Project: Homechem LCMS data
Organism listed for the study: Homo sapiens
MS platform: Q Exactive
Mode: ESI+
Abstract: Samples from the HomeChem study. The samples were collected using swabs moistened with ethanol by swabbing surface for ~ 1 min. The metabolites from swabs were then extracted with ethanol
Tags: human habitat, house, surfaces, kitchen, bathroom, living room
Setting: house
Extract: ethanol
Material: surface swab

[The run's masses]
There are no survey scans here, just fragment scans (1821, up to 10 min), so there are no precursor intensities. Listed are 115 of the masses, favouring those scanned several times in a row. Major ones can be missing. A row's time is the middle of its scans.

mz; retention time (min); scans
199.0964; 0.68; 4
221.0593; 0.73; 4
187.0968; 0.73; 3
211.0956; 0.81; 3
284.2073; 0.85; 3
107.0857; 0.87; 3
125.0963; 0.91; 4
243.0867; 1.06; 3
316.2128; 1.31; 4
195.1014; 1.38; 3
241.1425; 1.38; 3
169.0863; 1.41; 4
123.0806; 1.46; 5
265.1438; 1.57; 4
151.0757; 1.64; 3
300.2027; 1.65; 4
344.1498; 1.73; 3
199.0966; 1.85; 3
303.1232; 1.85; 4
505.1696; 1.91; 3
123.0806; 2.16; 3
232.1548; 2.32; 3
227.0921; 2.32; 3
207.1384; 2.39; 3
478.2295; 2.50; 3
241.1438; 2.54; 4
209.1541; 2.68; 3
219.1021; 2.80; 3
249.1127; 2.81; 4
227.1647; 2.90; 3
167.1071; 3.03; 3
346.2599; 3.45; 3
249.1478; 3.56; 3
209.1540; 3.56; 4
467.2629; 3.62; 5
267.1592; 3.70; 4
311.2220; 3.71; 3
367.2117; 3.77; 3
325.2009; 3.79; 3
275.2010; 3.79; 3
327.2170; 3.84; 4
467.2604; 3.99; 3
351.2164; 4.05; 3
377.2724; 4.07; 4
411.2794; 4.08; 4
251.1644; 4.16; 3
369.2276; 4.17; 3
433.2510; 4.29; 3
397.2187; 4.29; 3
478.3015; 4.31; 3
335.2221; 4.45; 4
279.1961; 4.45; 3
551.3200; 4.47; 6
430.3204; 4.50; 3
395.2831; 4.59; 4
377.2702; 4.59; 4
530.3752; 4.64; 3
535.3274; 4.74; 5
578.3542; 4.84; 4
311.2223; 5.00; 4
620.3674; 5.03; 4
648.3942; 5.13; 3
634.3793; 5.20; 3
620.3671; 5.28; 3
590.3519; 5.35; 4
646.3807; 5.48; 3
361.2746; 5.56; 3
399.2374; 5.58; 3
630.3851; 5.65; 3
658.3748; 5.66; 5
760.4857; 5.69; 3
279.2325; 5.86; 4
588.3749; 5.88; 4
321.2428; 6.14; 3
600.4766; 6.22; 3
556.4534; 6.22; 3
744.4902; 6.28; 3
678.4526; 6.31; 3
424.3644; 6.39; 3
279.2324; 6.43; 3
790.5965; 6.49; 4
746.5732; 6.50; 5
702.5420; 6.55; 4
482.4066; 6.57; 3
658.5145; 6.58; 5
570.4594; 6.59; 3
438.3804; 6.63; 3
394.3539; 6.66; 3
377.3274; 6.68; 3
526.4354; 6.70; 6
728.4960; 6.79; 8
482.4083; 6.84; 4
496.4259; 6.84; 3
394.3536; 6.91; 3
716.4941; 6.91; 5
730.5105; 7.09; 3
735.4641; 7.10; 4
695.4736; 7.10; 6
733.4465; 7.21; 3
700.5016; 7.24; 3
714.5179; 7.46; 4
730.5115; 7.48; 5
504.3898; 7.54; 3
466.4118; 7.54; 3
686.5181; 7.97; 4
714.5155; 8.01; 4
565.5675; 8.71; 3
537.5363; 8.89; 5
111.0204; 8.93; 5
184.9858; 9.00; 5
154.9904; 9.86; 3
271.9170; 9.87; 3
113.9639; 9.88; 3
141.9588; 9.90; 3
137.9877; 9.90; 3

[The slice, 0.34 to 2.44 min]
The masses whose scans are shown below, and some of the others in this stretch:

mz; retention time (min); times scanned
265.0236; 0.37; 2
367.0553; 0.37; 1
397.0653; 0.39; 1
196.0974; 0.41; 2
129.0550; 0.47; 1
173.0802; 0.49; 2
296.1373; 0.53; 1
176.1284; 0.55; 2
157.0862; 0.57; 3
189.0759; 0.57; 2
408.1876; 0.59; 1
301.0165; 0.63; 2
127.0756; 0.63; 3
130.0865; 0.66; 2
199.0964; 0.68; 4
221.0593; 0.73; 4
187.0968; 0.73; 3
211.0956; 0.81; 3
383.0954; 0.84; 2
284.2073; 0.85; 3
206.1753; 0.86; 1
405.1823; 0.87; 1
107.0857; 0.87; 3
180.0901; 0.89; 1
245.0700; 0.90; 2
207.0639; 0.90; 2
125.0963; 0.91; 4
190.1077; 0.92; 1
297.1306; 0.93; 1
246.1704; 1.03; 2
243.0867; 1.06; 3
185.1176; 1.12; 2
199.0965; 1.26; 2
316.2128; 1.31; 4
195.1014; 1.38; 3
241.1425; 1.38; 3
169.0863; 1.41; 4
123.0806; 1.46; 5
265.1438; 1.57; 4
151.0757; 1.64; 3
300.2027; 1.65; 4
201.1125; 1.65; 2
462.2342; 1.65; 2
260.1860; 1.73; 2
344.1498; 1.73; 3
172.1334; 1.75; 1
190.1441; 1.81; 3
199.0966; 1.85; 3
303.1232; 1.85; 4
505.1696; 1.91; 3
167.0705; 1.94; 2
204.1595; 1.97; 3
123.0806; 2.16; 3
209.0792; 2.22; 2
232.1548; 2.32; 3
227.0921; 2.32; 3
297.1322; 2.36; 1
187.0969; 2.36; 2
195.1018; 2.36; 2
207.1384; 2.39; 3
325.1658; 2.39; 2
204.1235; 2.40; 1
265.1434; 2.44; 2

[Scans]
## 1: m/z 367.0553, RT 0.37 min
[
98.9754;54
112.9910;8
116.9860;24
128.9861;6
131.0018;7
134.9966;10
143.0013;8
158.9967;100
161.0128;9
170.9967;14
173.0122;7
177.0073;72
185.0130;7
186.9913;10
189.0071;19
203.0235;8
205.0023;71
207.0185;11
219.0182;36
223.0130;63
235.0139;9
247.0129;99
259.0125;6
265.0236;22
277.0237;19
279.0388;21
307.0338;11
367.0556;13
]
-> Reads as metal adduct ion. Estimated probability 0.51.

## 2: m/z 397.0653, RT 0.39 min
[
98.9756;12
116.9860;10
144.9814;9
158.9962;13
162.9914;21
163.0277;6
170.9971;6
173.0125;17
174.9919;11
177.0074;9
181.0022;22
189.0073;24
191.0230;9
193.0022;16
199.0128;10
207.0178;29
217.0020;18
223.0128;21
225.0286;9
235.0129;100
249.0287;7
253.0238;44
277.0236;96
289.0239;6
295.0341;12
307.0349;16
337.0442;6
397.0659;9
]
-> Mass differences fit C6H10O5 to 235.0129, C6H12O6 to 217.0020.

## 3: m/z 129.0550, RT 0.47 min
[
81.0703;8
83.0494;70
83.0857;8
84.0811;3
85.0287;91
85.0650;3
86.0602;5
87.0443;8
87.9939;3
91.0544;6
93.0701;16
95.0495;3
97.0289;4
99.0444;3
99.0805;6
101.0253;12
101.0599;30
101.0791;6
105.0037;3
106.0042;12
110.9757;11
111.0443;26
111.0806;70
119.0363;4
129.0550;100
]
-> Composition C6H9O3+; not identified further. Estimated probability 1.00.
Fragment ions:
  83.0494 C5H7O+ loss of CH2O2
  85.0287 C4H5O2+ loss of C2H4O
  87.0443 C4H7O2+ loss of C2H2O
  97.0289 C5H5O2+ loss of CH4O
  101.0599 C5H9O2+ loss of CO
  111.0443 C6H7O2+ loss of H2O
  129.0550 C6H9O3+ precursor

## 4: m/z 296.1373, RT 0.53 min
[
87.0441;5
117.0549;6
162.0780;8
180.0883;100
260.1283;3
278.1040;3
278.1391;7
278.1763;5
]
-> C12H18N5O4+; most likely C12H17N5O4 as [M+H]+. No structure assigned. Estimated probability 0.95. Class: Purine nucleosides.
Fragment ions:
  87.0441 C4H7O2+
  117.0549 C5H9O3+ loss of C7H9N5O
  162.0780 C7H8N5+ loss of C5H10O4
  180.0883 C7H10N5O+ loss of C5H8O3

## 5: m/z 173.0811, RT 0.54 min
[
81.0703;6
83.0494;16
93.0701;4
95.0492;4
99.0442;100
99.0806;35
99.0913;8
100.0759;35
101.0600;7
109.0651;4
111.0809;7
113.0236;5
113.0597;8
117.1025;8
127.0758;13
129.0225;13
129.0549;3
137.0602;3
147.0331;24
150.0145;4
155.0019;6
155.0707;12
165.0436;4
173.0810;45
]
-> Composition C8H13O4+; not identified further. Estimated probability 1.00.
Fragment ions:
  81.0703 C6H9+ loss of C2H4O4
  83.0494 C5H7O+ loss of C3H6O3
  95.0492 C6H7O+ loss of C2H6O3
  99.0442 C5H7O2+ loss of C3H6O2
  99.0806 C6H11O+ loss of C2H2O3
  101.0600 C5H9O2+ loss of C3H4O2
  111.0809 C7H11O+ loss of CH2O3
  113.0236 C5H5O3+ loss of C3H8O
  113.0597 C6H9O2+ loss of C2H4O2
  127.0758 C7H11O2+ loss of CH2O2
  155.0707 C8H11O3+ loss of H2O
  173.0810 C8H13O4+ precursor

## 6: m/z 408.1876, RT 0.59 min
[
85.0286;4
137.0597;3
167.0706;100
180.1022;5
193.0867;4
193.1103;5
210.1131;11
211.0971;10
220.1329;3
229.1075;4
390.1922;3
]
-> C17H30NO10+; most likely C17H26O10 as [M+NH4]+. No structure assigned. Estimated probability 0.95.
Candidates for C17H26O10 [M+NH4]+, with the chance of each:
  0.52 COc1cc(CC(O)CO)cc(OC)c1OC1OC(CO)C(O)C(O)C1O
  0.10 Todatriol glucoside, COc1cc(CC(O)COC2OC(CO)C(O)C(O)C2O)cc(O)c1OC
  0.06 COc1cc(CC(O)COC2OC(CO)C(O)C(O)C2O)cc(OC)c1O
  0.32 none of these
Fragment ions:
  167.0706 C9H11O3+
  180.1022 C10H14NO2+
  193.0867 C11H13O3+
  210.1131 C11H16NO3+ loss of C6H14O7
  211.0971 C11H15O4+ loss of C6H15NO6
  229.1075 C11H17O5+ loss of C6H13NO5

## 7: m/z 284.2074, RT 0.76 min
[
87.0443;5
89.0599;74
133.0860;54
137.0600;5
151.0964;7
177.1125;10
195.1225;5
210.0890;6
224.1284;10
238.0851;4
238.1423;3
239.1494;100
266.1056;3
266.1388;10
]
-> [M+NH4]+ of C12H26O6; best candidate, uncertain: 3,6,9,12,15-Pentaoxaheptadecan-1-ol, CCOCCOCCOCCOCCOCCO. Estimated probability 0.53. Class: Organooxygen compounds.
Candidates for C12H26O6 [M+NH4]+, with the chance of each:
  0.53 3,6,9,12,15-Pentaoxaheptadecan-1-ol, CCOCCOCCOCCOCCOCCO
  0.47 none of these
Fragment ions:
  87.0443 C4H7O2+
  89.0599 C4H9O2+
  137.0600 C8H9O2+
  151.0964 C6H15O4+ loss of C6H15NO2
  195.1225 C8H19O5+ loss of C4H11NO
  239.1494 C10H23O6+ loss of C2H7N

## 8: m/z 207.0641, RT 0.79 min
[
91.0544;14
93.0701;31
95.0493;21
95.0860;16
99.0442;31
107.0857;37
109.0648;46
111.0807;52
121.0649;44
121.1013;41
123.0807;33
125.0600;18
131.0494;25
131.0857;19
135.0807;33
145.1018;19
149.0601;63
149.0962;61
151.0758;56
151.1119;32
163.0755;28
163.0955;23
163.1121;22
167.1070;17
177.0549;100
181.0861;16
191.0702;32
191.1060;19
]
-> By mass alone: 131.0857 C10H11+, 125.0600 C7H9O2+, 121.0649 C8H9O+, 111.0807 C7H11O+, 109.0648 C7H9O+, 107.0857 C8H11+, 99.0442 C5H7O2+, 95.0860 C7H11+, 95.0493 C6H7O+, 93.0701 C7H9+, 91.0544 C7H7+.

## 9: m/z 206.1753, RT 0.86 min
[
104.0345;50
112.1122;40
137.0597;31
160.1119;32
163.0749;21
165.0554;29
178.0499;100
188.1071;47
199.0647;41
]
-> C10H24NO3+; most likely C10H23NO3 as [M+H]+. No structure assigned.

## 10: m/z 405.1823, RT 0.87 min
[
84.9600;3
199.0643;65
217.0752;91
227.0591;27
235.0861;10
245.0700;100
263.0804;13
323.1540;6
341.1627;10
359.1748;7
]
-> Tentative formulas, best first: C21H26FN2O5+ 0.13.

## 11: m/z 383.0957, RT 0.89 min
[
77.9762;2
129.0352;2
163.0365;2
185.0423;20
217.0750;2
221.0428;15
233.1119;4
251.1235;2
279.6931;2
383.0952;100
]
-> C15H20NaO10+; most likely C15H20O10 as [M+Na]+. No structure assigned. Estimated probability 0.97.
Candidates for C15H20O10 [M+Na]+, with the chance of each:
  0.09 Glucosyringic acid, COc1cc(C(=O)O)cc(OC)c1OC1OC(CO)C(O)C(O)C1O
  0.08 Benzoic acid + 1O, 2MeO, O-Hex, COc1cc(C(=O)OC2OC(CO)C(O)C(O)C2O)cc(OC)c1O
  0.04 COc1cc(C(=O)OC2OC(CO)C(O)C(O)C2O)cc(O)c1OC
  0.79 none of these
Fragment ions:
  163.0365 C7H8NaO3+
  185.0423 C6H10NaO5+ loss of C9H10O5
  221.0428 C9H10NaO5+ loss of C6H10O5
  383.0952 C15H20NaO10+ precursor

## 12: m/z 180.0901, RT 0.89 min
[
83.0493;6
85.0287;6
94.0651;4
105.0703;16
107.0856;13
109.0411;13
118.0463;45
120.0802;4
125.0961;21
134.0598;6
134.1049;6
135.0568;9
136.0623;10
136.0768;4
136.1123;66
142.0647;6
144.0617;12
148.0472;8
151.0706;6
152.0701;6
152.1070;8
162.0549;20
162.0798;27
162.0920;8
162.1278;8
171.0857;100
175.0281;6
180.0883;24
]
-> Mass differences fit H2O to 162.0798. By mass alone: 107.0856 C8H11+, 105.0703 C8H9+.

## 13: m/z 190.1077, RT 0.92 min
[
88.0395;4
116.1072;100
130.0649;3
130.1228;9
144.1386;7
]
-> Ion formula probably C8H16NO4+. Estimated probability 0.82. Class: Carboxylic acids and derivatives.
Fragment ions:
  116.1072 C6H14NO+ loss of C2H2O3

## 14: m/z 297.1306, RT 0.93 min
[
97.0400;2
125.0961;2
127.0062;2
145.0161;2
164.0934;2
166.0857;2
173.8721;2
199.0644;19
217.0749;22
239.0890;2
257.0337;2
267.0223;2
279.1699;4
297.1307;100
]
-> Ion formula probably C13H22NaO6+. Another ion of the same compound would help confirm this.

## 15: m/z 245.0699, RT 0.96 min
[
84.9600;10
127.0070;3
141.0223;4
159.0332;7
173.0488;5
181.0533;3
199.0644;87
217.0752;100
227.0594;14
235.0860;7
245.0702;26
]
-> Reads as metal adduct ion. Estimated probability 0.85.

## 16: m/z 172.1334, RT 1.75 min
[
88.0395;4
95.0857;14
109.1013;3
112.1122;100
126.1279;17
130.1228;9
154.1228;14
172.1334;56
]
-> Composition C9H18NO2+; not identified further. Estimated probability 0.97.
Fragment ions:
  95.0857 C7H11+ loss of C2H7NO2
  112.1122 C7H14N+ loss of C2H4O2
  126.1279 C8H16N+ loss of CH2O2
  130.1228 C7H16NO+ loss of C2H2O
  154.1228 C9H16NO+ loss of H2O
  172.1334 C9H18NO2+ precursor

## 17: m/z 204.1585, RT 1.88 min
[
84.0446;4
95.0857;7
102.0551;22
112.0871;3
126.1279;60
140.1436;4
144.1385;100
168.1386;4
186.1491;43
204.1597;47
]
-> C10H22NO3+; most likely C10H21NO3 as [M+H]+. No structure assigned. Estimated probability 0.98. Class: Carboxylic acids and derivatives.
Fragment ions:
  95.0857 C7H11+
  102.0551 C4H8NO2+ loss of C6H14O
  126.1279 C8H16N+ loss of C2H6O3
  144.1385 C8H18NO+ loss of C2H4O2
  168.1386 C10H18NO+ loss of 2 H2O
  186.1491 C10H20NO2+ loss of H2O
  204.1597 C10H22NO3+ precursor

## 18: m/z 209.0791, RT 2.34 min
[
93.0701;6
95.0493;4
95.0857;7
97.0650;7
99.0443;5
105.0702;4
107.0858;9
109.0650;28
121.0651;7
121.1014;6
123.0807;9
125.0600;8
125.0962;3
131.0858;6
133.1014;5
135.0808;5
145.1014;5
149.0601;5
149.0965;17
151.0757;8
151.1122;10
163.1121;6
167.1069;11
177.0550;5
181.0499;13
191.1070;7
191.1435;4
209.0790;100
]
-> C9H14NaO4+; most likely C9H14O4 as [M+Na]+. No structure assigned. Another ion of the same compound would help confirm this. Estimated probability 0.80.
Fragment ions:
  93.0701 C7H9+ loss of C2H5NaO4
  95.0493 C6H7O+ loss of C3H7NaO3
  95.0857 C7H11+ loss of C2H3NaO4
  97.0650 C6H9O+ loss of C3H5NaO3
  99.0443 C5H7O2+ loss of C4H7NaO2
  105.0702 C8H9+
  107.0858 C8H11+ loss of CH3NaO4
  109.0650 C7H9O+ loss of C2H5NaO3
  121.0651 C8H9O+
  125.0600 C7H9O2+ loss of C2H5NaO2
  149.0601 C9H9O2+
  151.0757 C9H11O2+
  209.0790 C9H14NaO4+ precursor

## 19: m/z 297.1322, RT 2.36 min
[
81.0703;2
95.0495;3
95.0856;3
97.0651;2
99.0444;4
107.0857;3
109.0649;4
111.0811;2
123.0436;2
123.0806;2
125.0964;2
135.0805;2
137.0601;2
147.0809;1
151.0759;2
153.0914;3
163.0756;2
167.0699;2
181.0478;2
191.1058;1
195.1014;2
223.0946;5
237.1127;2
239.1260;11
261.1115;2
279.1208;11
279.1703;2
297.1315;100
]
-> Ion formula probably C13H22NaO6+. Another ion of the same compound would help confirm this. Estimated probability 0.81.
Fragment ions:
  81.0703 C6H9+
  95.0495 C6H7O+
  95.0856 C7H11+
  97.0651 C6H9O+
  99.0444 C5H7O2+ loss of C8H15NaO4
  107.0857 C8H11+ loss of C5H11NaO6
  109.0649 C7H9O+ loss of C6H13NaO5
  111.0811 C7H11O+ loss of C6H11NaO5
  123.0436 C7H7O2+
  137.0601 C8H9O2+
  147.0809 C10H11O+
  151.0759 C9H11O2+
  153.0914 C9H13O2+ loss of C4H9NaO4
  163.0756 C10H11O2+
  167.0699 C9H11O3+
  181.0478 C7H10NaO4+ loss of C6H12O2
  195.1014 C11H15O3+
  223.0946 C10H16NaO4+ loss of C3H6O2
  237.1127 C13H17O4+
  239.1260 C11H20NaO4+ loss of C2H2O2
  279.1208 C13H20NaO5+ loss of H2O
  297.1315 C13H22NaO6+ precursor

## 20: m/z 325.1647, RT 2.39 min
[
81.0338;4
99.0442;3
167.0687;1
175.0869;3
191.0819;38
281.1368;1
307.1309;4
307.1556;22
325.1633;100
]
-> Reads as metal adduct ion. Estimated probability 0.65.

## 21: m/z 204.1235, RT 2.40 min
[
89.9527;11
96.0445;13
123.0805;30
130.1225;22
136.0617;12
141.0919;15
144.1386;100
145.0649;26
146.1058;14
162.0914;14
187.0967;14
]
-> Composition C9H18NO4+; not identified further. Estimated probability 1.00.
Fragment ions:
  141.0919 C8H13O2+ loss of CH5NO2
  187.0967 C9H15O4+ loss of NH3

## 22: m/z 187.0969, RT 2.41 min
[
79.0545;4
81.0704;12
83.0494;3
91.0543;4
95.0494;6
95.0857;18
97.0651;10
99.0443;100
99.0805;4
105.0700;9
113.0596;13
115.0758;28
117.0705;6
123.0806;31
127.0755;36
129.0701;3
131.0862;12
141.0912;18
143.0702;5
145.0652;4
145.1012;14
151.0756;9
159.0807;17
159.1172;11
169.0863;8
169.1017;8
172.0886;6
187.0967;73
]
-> Composition C9H15O4+; not identified further. Estimated probability 0.99.
Fragment ions:
  79.0545 C6H7+ loss of C3H8O4
  81.0704 C6H9+ loss of C3H6O4
  91.0543 C7H7+
  95.0494 C6H7O+ loss of C3H8O3
  95.0857 C7H11+ loss of C2H4O4
  97.0651 C6H9O+ loss of C3H6O3
  99.0443 C5H7O2+ loss of C4H8O2
  105.0700 C8H9+
  113.0596 C6H9O2+ loss of C3H6O2
  115.0758 C6H11O2+ loss of C3H4O2
  127.0755 C7H11O2+ loss of C2H4O2
  141.0912 C8H13O2+ loss of CH2O2
  143.0702 C7H11O3+ loss of C2H4O
  151.0756 C9H11O2+ loss of 2 H2O
  169.0863 C9H13O3+ loss of H2O
  187.0967 C9H15O4+ precursor

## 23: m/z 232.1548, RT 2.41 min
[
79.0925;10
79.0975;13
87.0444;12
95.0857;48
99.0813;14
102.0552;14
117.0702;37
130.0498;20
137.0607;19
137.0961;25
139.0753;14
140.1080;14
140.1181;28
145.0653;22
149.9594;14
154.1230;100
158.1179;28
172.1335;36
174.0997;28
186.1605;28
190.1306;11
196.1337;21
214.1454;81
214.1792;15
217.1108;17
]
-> Composition C11H22NO4+; not identified further. Estimated probability 0.99.
Fragment ions:
  87.0444 C4H7O2+ loss of C7H15NO2
  95.0857 C7H11+ loss of C4H11NO4
  99.0813 C6H11O+ loss of C5H11NO3
  102.0552 C4H8NO2+ loss of C7H14O2
  117.0702 C9H9+
  130.0498 C5H8NO3+ loss of C6H14O
  137.0607 C8H9O2+
  137.0961 C9H13O+
  139.0753 C8H11O2+
  140.1080 C8H14NO+ loss of C3H8O3
  154.1230 C9H16NO+ loss of C2H6O3
  158.1179 C8H16NO2+ loss of C3H6O2
  172.1335 C9H18NO2+ loss of C2H4O2
  196.1337 C11H18NO2+ loss of 2 H2O

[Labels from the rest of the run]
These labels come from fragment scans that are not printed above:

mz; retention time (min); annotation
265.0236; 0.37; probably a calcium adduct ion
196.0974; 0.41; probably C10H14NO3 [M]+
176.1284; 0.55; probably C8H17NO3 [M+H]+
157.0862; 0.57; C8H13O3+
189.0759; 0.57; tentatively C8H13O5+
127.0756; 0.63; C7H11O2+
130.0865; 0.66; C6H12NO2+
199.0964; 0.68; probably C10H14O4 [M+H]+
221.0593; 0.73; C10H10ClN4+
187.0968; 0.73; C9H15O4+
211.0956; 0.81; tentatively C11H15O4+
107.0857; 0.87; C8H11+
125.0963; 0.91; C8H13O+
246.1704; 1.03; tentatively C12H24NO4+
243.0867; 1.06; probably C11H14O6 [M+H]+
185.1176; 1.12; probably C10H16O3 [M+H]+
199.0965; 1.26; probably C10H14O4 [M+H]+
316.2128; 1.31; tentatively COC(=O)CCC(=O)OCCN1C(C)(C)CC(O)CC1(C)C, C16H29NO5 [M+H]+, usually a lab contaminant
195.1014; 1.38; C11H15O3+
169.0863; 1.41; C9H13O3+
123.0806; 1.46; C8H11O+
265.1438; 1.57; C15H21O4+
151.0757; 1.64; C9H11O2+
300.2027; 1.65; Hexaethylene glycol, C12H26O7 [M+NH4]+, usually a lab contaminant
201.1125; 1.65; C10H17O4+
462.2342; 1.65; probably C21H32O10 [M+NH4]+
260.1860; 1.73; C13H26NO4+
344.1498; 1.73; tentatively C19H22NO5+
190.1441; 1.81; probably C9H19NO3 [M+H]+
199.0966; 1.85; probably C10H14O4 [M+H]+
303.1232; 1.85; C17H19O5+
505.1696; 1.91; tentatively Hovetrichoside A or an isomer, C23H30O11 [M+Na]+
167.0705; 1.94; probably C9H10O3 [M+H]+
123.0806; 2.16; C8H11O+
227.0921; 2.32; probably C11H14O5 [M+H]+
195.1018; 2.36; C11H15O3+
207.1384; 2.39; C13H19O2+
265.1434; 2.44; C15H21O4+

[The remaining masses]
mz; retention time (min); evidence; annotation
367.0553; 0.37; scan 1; probably a metal adduct ion
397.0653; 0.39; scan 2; no label
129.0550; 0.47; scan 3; C6H9O3+
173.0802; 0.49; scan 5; C8H13O4+
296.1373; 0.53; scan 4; probably C12H17N5O4 [M+H]+
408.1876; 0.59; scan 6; probably C17H26O10 [M+NH4]+
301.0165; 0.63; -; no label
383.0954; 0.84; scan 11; probably C15H20O10 [M+Na]+
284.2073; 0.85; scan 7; tentatively 3,6,9,12,15-Pentaoxaheptadecan-1-ol, C12H26O6 [M+NH4]+, usually a lab contaminant
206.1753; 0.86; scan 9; probably C10H23NO3 [M+H]+
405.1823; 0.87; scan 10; no label
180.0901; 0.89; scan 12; no label
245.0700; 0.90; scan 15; probably a metal adduct ion
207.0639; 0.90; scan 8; no label
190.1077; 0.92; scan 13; tentatively C8H16NO4+
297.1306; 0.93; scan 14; tentatively C13H22NaO6+
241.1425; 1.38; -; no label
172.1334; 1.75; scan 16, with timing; probably [M+H-H2O]+ of the molecule that gives 190.1441 (C9H19NO3)
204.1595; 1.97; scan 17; probably C10H21NO3 [M+H]+
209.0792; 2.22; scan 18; probably C9H14O4 [M+Na]+
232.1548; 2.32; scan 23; C11H22NO4+
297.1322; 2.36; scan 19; tentatively C13H22NaO6+
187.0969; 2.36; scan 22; C9H15O4+
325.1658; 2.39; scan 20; probably a metal adduct ion
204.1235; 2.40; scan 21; C9H18NO4+

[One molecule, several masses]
- At 1.81 min, 2 masses probably come from one molecule, C9H19NO3: 190.1441 [M+H]+ and 172.1334 [M+H-H2O]+.